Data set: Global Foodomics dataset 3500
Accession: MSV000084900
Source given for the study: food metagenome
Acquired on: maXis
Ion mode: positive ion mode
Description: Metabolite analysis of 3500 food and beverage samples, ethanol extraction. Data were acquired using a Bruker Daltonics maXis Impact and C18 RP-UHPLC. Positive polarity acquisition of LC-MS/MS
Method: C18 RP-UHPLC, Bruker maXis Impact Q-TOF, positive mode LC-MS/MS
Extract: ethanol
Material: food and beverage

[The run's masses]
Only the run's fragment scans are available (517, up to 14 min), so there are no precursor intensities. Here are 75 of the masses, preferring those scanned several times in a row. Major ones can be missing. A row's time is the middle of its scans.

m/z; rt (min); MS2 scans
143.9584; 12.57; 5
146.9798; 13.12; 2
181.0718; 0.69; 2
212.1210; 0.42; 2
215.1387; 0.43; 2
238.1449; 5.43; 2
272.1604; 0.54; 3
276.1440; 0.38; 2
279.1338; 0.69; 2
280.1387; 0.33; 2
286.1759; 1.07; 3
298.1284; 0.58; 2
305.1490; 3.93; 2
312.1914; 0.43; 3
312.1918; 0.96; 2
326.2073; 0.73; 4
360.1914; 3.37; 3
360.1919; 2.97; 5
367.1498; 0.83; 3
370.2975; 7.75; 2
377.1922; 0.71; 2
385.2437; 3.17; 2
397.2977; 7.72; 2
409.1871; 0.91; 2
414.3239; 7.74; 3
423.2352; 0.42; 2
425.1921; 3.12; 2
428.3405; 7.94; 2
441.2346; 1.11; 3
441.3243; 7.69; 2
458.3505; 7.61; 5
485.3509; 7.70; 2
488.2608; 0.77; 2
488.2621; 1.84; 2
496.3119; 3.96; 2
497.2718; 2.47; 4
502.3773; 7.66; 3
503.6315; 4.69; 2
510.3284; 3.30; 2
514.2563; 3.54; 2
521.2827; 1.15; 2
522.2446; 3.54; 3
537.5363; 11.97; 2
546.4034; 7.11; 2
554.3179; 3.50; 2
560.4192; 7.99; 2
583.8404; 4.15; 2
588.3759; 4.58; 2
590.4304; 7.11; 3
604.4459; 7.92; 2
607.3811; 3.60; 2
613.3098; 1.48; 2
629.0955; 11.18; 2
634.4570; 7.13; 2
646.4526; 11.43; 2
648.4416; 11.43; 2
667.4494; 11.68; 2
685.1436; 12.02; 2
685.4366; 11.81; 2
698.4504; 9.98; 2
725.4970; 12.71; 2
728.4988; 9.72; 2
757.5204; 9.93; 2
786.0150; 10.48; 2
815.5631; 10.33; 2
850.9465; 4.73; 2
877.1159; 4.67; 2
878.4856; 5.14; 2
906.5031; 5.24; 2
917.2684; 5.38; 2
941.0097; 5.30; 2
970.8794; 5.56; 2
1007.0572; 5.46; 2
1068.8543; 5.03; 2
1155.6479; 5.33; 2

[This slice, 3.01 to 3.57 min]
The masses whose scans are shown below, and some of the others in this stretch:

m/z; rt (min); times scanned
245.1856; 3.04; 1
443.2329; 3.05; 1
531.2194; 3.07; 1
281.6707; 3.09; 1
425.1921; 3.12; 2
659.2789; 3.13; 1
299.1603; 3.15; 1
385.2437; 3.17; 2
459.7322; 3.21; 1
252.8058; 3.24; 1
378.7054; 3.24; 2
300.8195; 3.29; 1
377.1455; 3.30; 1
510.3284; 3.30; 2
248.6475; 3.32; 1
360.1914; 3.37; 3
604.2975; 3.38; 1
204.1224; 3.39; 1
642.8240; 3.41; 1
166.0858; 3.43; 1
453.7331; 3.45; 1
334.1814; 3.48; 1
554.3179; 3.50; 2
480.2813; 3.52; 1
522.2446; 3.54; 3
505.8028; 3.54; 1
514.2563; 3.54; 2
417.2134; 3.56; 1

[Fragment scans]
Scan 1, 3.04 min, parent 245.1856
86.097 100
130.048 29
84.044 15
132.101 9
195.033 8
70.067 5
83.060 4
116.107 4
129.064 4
Likely formula C12H24N2O3 ([M+H]+, ion C12H25N2O3+). Likely class: Carboxylic acids and derivatives.
Fragment ions:
  132.101 C6H14NO2+
  116.107 C6H14NO+
  86.097 C5H12N+
  84.044 C4H6NO+
  83.060 C4H7N2+

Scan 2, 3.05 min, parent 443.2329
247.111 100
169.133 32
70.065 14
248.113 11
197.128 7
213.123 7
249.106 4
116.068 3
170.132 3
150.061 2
Likely formula C20H34N4O5S ([M+H]+, ion C20H35N4O5S+). Likely class: Polypeptides.
Structure candidates for C20H34N4O5S [M+H]+, most likely first:
  CSCCC(NC(=O)C1CCCN1C(=O)C(NC(=O)C1CCCN1)C(C)C)C(=O)O (in silico) 21%
  something else 79%
Fragment ions:
  213.123 C10H17N2O3+
  197.128 C10H17N2O2+
  169.133 C9H17N2O+
  70.065 C4H8N+

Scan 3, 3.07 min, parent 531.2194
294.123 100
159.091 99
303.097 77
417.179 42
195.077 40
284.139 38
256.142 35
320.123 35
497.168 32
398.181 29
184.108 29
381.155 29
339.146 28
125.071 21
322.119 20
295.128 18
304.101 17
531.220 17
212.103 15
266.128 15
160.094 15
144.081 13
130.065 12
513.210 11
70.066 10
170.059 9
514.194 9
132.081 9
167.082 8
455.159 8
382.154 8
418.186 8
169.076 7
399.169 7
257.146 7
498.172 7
Likely formula C24H30N6O8 ([M+H]+, ion C24H31N6O8+). Likely class: Polypeptides.
Structure candidates for C24H30N6O8 [M+H]+, most likely first:
  NC(=O)CC(N)C(=O)N1CCCC1C(=O)NC(Cc1c[nH]c2ccccc12)C(=O)NC(CC(=O)O)C(=O)O (in silico) 22%
  something else 78%
Fragment ions:
  531.220 C24H31N6O8+ (precursor)
  514.194 C24H28N5O8+ loss of NH3
  513.210 C24H29N6O7+ loss of H2O
  455.159 C22H23N4O7+ loss of C2H8N2O
  322.119 C18H16N3O3+
  320.123 C15H18N3O5+
  303.097 C15H15N2O5+
  294.123 C17H16N3O2+
  284.139 C16H18N3O2+
  266.128 C16H16N3O+
  212.103 C9H14N3O3+
  195.077 C9H11N2O3+
  184.108 C8H14N3O2+
  170.059 C11H8NO+
  169.076 C11H9N2+
  167.082 C8H11N2O2+
  159.091 C10H11N2+
  144.081 C10H10N+
  132.081 C9H10N+
  130.065 C9H8N+
  125.071 C6H9N2O+
  70.066 C4H8N+

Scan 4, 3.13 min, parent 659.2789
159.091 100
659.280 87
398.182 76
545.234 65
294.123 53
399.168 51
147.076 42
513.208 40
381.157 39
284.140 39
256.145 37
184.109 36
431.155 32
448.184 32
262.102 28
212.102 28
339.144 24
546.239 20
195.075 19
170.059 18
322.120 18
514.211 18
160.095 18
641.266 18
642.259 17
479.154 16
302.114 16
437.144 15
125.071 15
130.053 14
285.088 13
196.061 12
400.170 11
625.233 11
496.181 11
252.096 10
[M+H]+ of C29H38N8O10; probably NC(=O)CCC(NC(=O)C(CC(=O)O)NC(=O)C(Cc1c[nH]c2ccccc12)NC(=O)C1CCCN1C(=O)C(N)CC(N)=O)C(=O)O or a near isomer. Likely class: Polypeptides.
Fragment ions:
  659.280 C29H39N8O10+ (precursor)
  641.266 C29H37N8O9+ loss of H2O
  625.233 C28H33N8O9+
  294.123 C17H16N3O2+
  284.140 C16H18N3O2+
  256.145 C15H18N3O+
  212.102 C9H14N3O3+
  184.109 C8H14N3O2+
  159.091 C10H11N2+
  147.076 C5H11N2O3+
  125.071 C6H9N2O+

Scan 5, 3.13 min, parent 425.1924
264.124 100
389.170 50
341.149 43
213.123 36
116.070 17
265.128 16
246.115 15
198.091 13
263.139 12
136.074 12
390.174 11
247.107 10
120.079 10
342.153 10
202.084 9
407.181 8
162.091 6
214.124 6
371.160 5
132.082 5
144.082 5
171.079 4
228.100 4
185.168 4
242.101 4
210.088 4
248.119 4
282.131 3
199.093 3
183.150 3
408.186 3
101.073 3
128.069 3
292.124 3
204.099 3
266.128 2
Likely formula C20H28N2O8 ([M+H]+, ion C20H29N2O8+). Likely class: Carboxylic acids and derivatives.
Structure candidates for C20H28N2O8 [M+H]+, most likely first:
  O=C(CNC(Cc1ccccc1)C(=O)N1CCCC1C(=O)O)C(O)C(O)C(O)CO (in silico) 19%
  O=C(O)C1CCCN1C(=O)C(Cc1ccccc1)NCC1(O)OC(CO)C(O)C1O (in silico) 4%
  something else 77%
Fragment ions:
  407.181 C20H27N2O7+ loss of H2O
  389.170 C20H25N2O6+ loss of 2 H2O
  371.160 C20H23N2O5+ loss of 3 H2O
  341.149 C19H21N2O4+
  264.124 C14H18NO4+
  263.139 C14H19N2O3+
  247.107 C13H15N2O3+
  228.100 C14H14NO2+
  213.123 C10H17N2O3+
  198.091 C13H12NO+
  162.091 C10H12NO+
  136.074 C8H10NO+
  120.079 C8H10N+
  116.070 C5H10NO2+

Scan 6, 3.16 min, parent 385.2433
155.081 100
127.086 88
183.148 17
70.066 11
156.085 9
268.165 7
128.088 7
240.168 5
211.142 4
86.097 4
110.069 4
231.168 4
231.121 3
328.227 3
Likely formula C18H32N4O5 ([M+H]+, ion C18H33N4O5+). Likely class: Polypeptides.
Structure candidates for C18H32N4O5 [M+H]+, most likely first:
  CCC(C)C(NC(=O)C1CCCN1C(=O)CN)C(=O)NC(C(=O)O)C(C)C (in silico) 13%
  CC(C)CC(NC(=O)C1CCCN1C(=O)CN)C(=O)NC(C(=O)O)C(C)C (in silico) 3%
  something else 84%
Fragment ions:
  268.165 C13H22N3O3+
  183.148 C10H19N2O+
  155.081 C7H11N2O2+
  127.086 C6H11N2O+
  70.066 C4H8N+

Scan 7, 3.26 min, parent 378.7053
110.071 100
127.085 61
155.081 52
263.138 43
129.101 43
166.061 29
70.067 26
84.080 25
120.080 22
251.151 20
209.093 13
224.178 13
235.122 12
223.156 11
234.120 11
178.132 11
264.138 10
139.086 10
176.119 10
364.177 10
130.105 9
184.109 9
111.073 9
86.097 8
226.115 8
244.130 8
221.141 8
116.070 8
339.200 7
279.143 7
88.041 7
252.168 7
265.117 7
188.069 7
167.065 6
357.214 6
Fragments with one fitting formula: 116.070 C5H10NO2+, 86.097 C5H12N+, 84.080 C5H10N+. Possible markers: 84.080 (lysine or pipecolate immonium).

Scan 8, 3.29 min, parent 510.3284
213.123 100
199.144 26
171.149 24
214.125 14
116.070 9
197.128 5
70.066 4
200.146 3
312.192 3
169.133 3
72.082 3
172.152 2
[M+H]+ of C25H43N5O6; probably CC(C)C(N)C(=O)NC(C(=O)NC(C(=O)N1CCCC1C(=O)N1CCCC1C(=O)O)C(C)C)C(C)C or a near isomer. Likely class: Polypeptides.
Fragment ions:
  213.123 C10H17N2O3+
  199.144 C10H19N2O2+
  197.128 C10H17N2O2+
  171.149 C9H19N2O+
  116.070 C5H10NO2+

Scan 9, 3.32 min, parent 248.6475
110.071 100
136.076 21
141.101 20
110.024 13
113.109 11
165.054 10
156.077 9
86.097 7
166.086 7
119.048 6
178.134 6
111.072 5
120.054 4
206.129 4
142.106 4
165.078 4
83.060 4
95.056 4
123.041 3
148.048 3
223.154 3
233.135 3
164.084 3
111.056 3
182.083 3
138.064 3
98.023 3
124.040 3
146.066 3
Unassigned.

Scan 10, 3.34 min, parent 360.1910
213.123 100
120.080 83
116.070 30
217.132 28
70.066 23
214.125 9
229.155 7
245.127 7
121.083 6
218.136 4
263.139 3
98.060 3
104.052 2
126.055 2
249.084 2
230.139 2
[M+H]+ of C19H25N3O4; probably Phe-Pro-Pro, NC(Cc1ccccc1)C(=O)N1CCCC1C(=O)N1CCCC1C(=O)O or a near isomer. Likely class: Polypeptides.
Fragment ions:
  245.127 C14H17N2O2+
  229.155 C11H21N2O3+
  217.132 C13H17N2O+
  213.123 C10H17N2O3+
  120.080 C8H10N+
  116.070 C5H10NO2+
  70.066 C4H8N+

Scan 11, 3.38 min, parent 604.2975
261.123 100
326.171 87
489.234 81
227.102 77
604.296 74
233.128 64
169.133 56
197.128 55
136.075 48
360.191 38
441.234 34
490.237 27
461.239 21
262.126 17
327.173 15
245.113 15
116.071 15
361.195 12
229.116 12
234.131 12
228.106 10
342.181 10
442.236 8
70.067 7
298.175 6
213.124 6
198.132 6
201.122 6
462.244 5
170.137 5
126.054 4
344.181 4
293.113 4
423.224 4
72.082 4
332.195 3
[M+H]+ of C29H41N5O9; probably beta-casochemotide-1, CC(C)C(NC(=O)C1CCCN1C(=O)C(N)Cc1ccc(O)cc1)C(=O)NC(CCC(=O)O)C(=O)N1CCCC1C(=O)O or a near isomer. Likely class: Polypeptides.
Fragment ions:
  604.296 C29H42N5O9+ (precursor)
  489.234 C24H33N4O7+
  360.191 C19H26N3O4+
  342.181 C19H24N3O3+
  326.171 C15H24N3O5+
  298.175 C14H24N3O4+
  261.123 C14H17N2O3+
  245.113 C10H17N2O5+
  233.128 C13H17N2O2+
  227.102 C10H15N2O4+
  213.124 C10H17N2O3+
  201.122 C9H17N2O3+
  197.128 C10H17N2O2+
  169.133 C9H17N2O+
  136.075 C8H10NO+
  126.054 C6H8NO2+
  116.071 C5H10NO2+

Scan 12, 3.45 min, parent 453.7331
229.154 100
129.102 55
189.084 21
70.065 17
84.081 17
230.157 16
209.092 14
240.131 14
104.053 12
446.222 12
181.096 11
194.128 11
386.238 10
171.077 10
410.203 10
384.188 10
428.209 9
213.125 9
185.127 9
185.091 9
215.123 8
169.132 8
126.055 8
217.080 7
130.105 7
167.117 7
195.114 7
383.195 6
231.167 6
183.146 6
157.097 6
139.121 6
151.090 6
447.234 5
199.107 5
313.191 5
Fragments with one fitting formula: 84.081 C5H10N+, 70.065 C4H8N+. Possible markers: 84.081 (lysine or pipecolate immonium), 70.065 (proline immonium).

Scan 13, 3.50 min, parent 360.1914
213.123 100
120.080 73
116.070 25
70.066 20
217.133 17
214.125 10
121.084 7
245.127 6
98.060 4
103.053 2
[M+H]+ of C19H25N3O4; probably Phe-Pro-Pro, NC(Cc1ccccc1)C(=O)N1CCCC1C(=O)N1CCCC1C(=O)O or a near isomer. Likely class: Polypeptides.
Fragment ions:
  245.127 C14H17N2O2+
  217.133 C13H17N2O+
  213.123 C10H17N2O3+
  120.080 C8H10N+
  116.070 C5H10NO2+
  70.066 C4H8N+

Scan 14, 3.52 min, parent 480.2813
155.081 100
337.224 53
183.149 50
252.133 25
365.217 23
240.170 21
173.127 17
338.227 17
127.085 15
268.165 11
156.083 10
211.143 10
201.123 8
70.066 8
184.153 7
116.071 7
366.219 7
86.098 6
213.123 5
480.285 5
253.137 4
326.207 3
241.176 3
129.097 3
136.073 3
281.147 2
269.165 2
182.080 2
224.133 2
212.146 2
Tentatively CCC(C)C(NC(=O)C1CCCN1C(=O)CNC(=O)C1CCCN1)C(=O)N1CCCC1C(=O)O or a related isomer (C23H37N5O6, [M+H]+). Likely class: Polypeptides.
Fragment ions:
  480.285 C23H38N5O6+ (precursor)
  365.217 C18H29N4O4+
  337.224 C17H29N4O3+
  268.165 C13H22N3O3+
  252.133 C12H18N3O3+
  240.170 C12H22N3O2+
  213.123 C10H17N2O3+
  211.143 C11H19N2O2+
  201.123 C9H17N2O3+
  183.149 C10H19N2O+
  155.081 C7H11N2O2+
  116.071 C5H10NO2+
  86.098 C5H12N+
  70.066 C4H8N+

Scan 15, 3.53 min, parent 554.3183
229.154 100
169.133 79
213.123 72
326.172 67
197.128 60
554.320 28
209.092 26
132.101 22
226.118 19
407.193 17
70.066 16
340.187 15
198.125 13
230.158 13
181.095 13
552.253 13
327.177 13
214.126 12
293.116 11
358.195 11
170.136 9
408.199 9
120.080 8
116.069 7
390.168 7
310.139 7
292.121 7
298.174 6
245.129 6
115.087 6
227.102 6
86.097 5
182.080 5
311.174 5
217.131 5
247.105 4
Likely formula C26H43N5O8 ([M+H]+, ion C26H44N5O8+). This scan alone may not settle the call.
Fragment ions:
  554.320 C26H44N5O8+ (precursor)
  340.187 C16H26N3O5+
  326.172 C15H24N3O5+
  310.139 C14H20N3O5+
  293.116 C19H17O3+
  245.129 C14H17N2O2+
  229.154 C11H21N2O3+
  227.102 C10H15N2O4+
  226.118 C10H16N3O3+
  213.123 C10H17N2O3+
  209.092 C10H13N2O3+
  197.128 C10H17N2O2+
  182.080 C9H12NO3+
  169.133 C9H17N2O+
  132.101 C6H14NO2+
  120.080 C8H10N+
  115.087 C5H11N2O+
  86.097 C5H12N+
  70.066 C4H8N+

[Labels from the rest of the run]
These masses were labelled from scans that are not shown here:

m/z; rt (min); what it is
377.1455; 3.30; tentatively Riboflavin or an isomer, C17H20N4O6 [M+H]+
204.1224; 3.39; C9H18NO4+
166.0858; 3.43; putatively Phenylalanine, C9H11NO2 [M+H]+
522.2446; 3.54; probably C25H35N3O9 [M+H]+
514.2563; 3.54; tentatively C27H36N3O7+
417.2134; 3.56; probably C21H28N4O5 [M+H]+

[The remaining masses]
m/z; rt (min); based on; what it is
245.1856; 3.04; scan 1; probably C12H24N2O3 [M+H]+
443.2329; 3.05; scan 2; probably C20H34N4O5S [M+H]+
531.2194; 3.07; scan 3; probably C24H30N6O8 [M+H]+
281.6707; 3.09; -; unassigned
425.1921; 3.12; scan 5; probably C20H28N2O8 [M+H]+
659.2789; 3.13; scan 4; likely NC(=O)CCC(NC(=O)C(CC(=O)O)NC(=O)C(Cc1c[nH]c2ccccc12)NC(=O)C1CCCN1C(=O)C(N)CC(N)=O)C(=O)O or an isomer, C29H38N8O10 [M+H]+
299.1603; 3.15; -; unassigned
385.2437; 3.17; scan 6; probably C18H32N4O5 [M+H]+
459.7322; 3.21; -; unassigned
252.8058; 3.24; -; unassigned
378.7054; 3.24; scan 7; unassigned
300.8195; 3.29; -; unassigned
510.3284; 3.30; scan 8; likely CC(C)C(N)C(=O)NC(C(=O)NC(C(=O)N1CCCC1C(=O)N1CCCC1C(=O)O)C(C)C)C(C)C or an isomer, C25H43N5O6 [M+H]+
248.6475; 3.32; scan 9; unassigned
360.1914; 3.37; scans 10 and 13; likely Phe-Pro-Pro or an isomer, C19H25N3O4 [M+H]+
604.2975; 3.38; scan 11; likely beta-casochemotide-1 or an isomer, C29H41N5O9 [M+H]+
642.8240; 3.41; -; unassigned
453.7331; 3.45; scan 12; unassigned
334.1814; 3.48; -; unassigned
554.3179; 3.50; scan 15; probably C26H43N5O8 [M+H]+
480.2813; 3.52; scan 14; tentatively CCC(C)C(NC(=O)C1CCCN1C(=O)CNC(=O)C1CCCN1)C(=O)N1CCCC1C(=O)O or an isomer, C23H37N5O6 [M+H]+
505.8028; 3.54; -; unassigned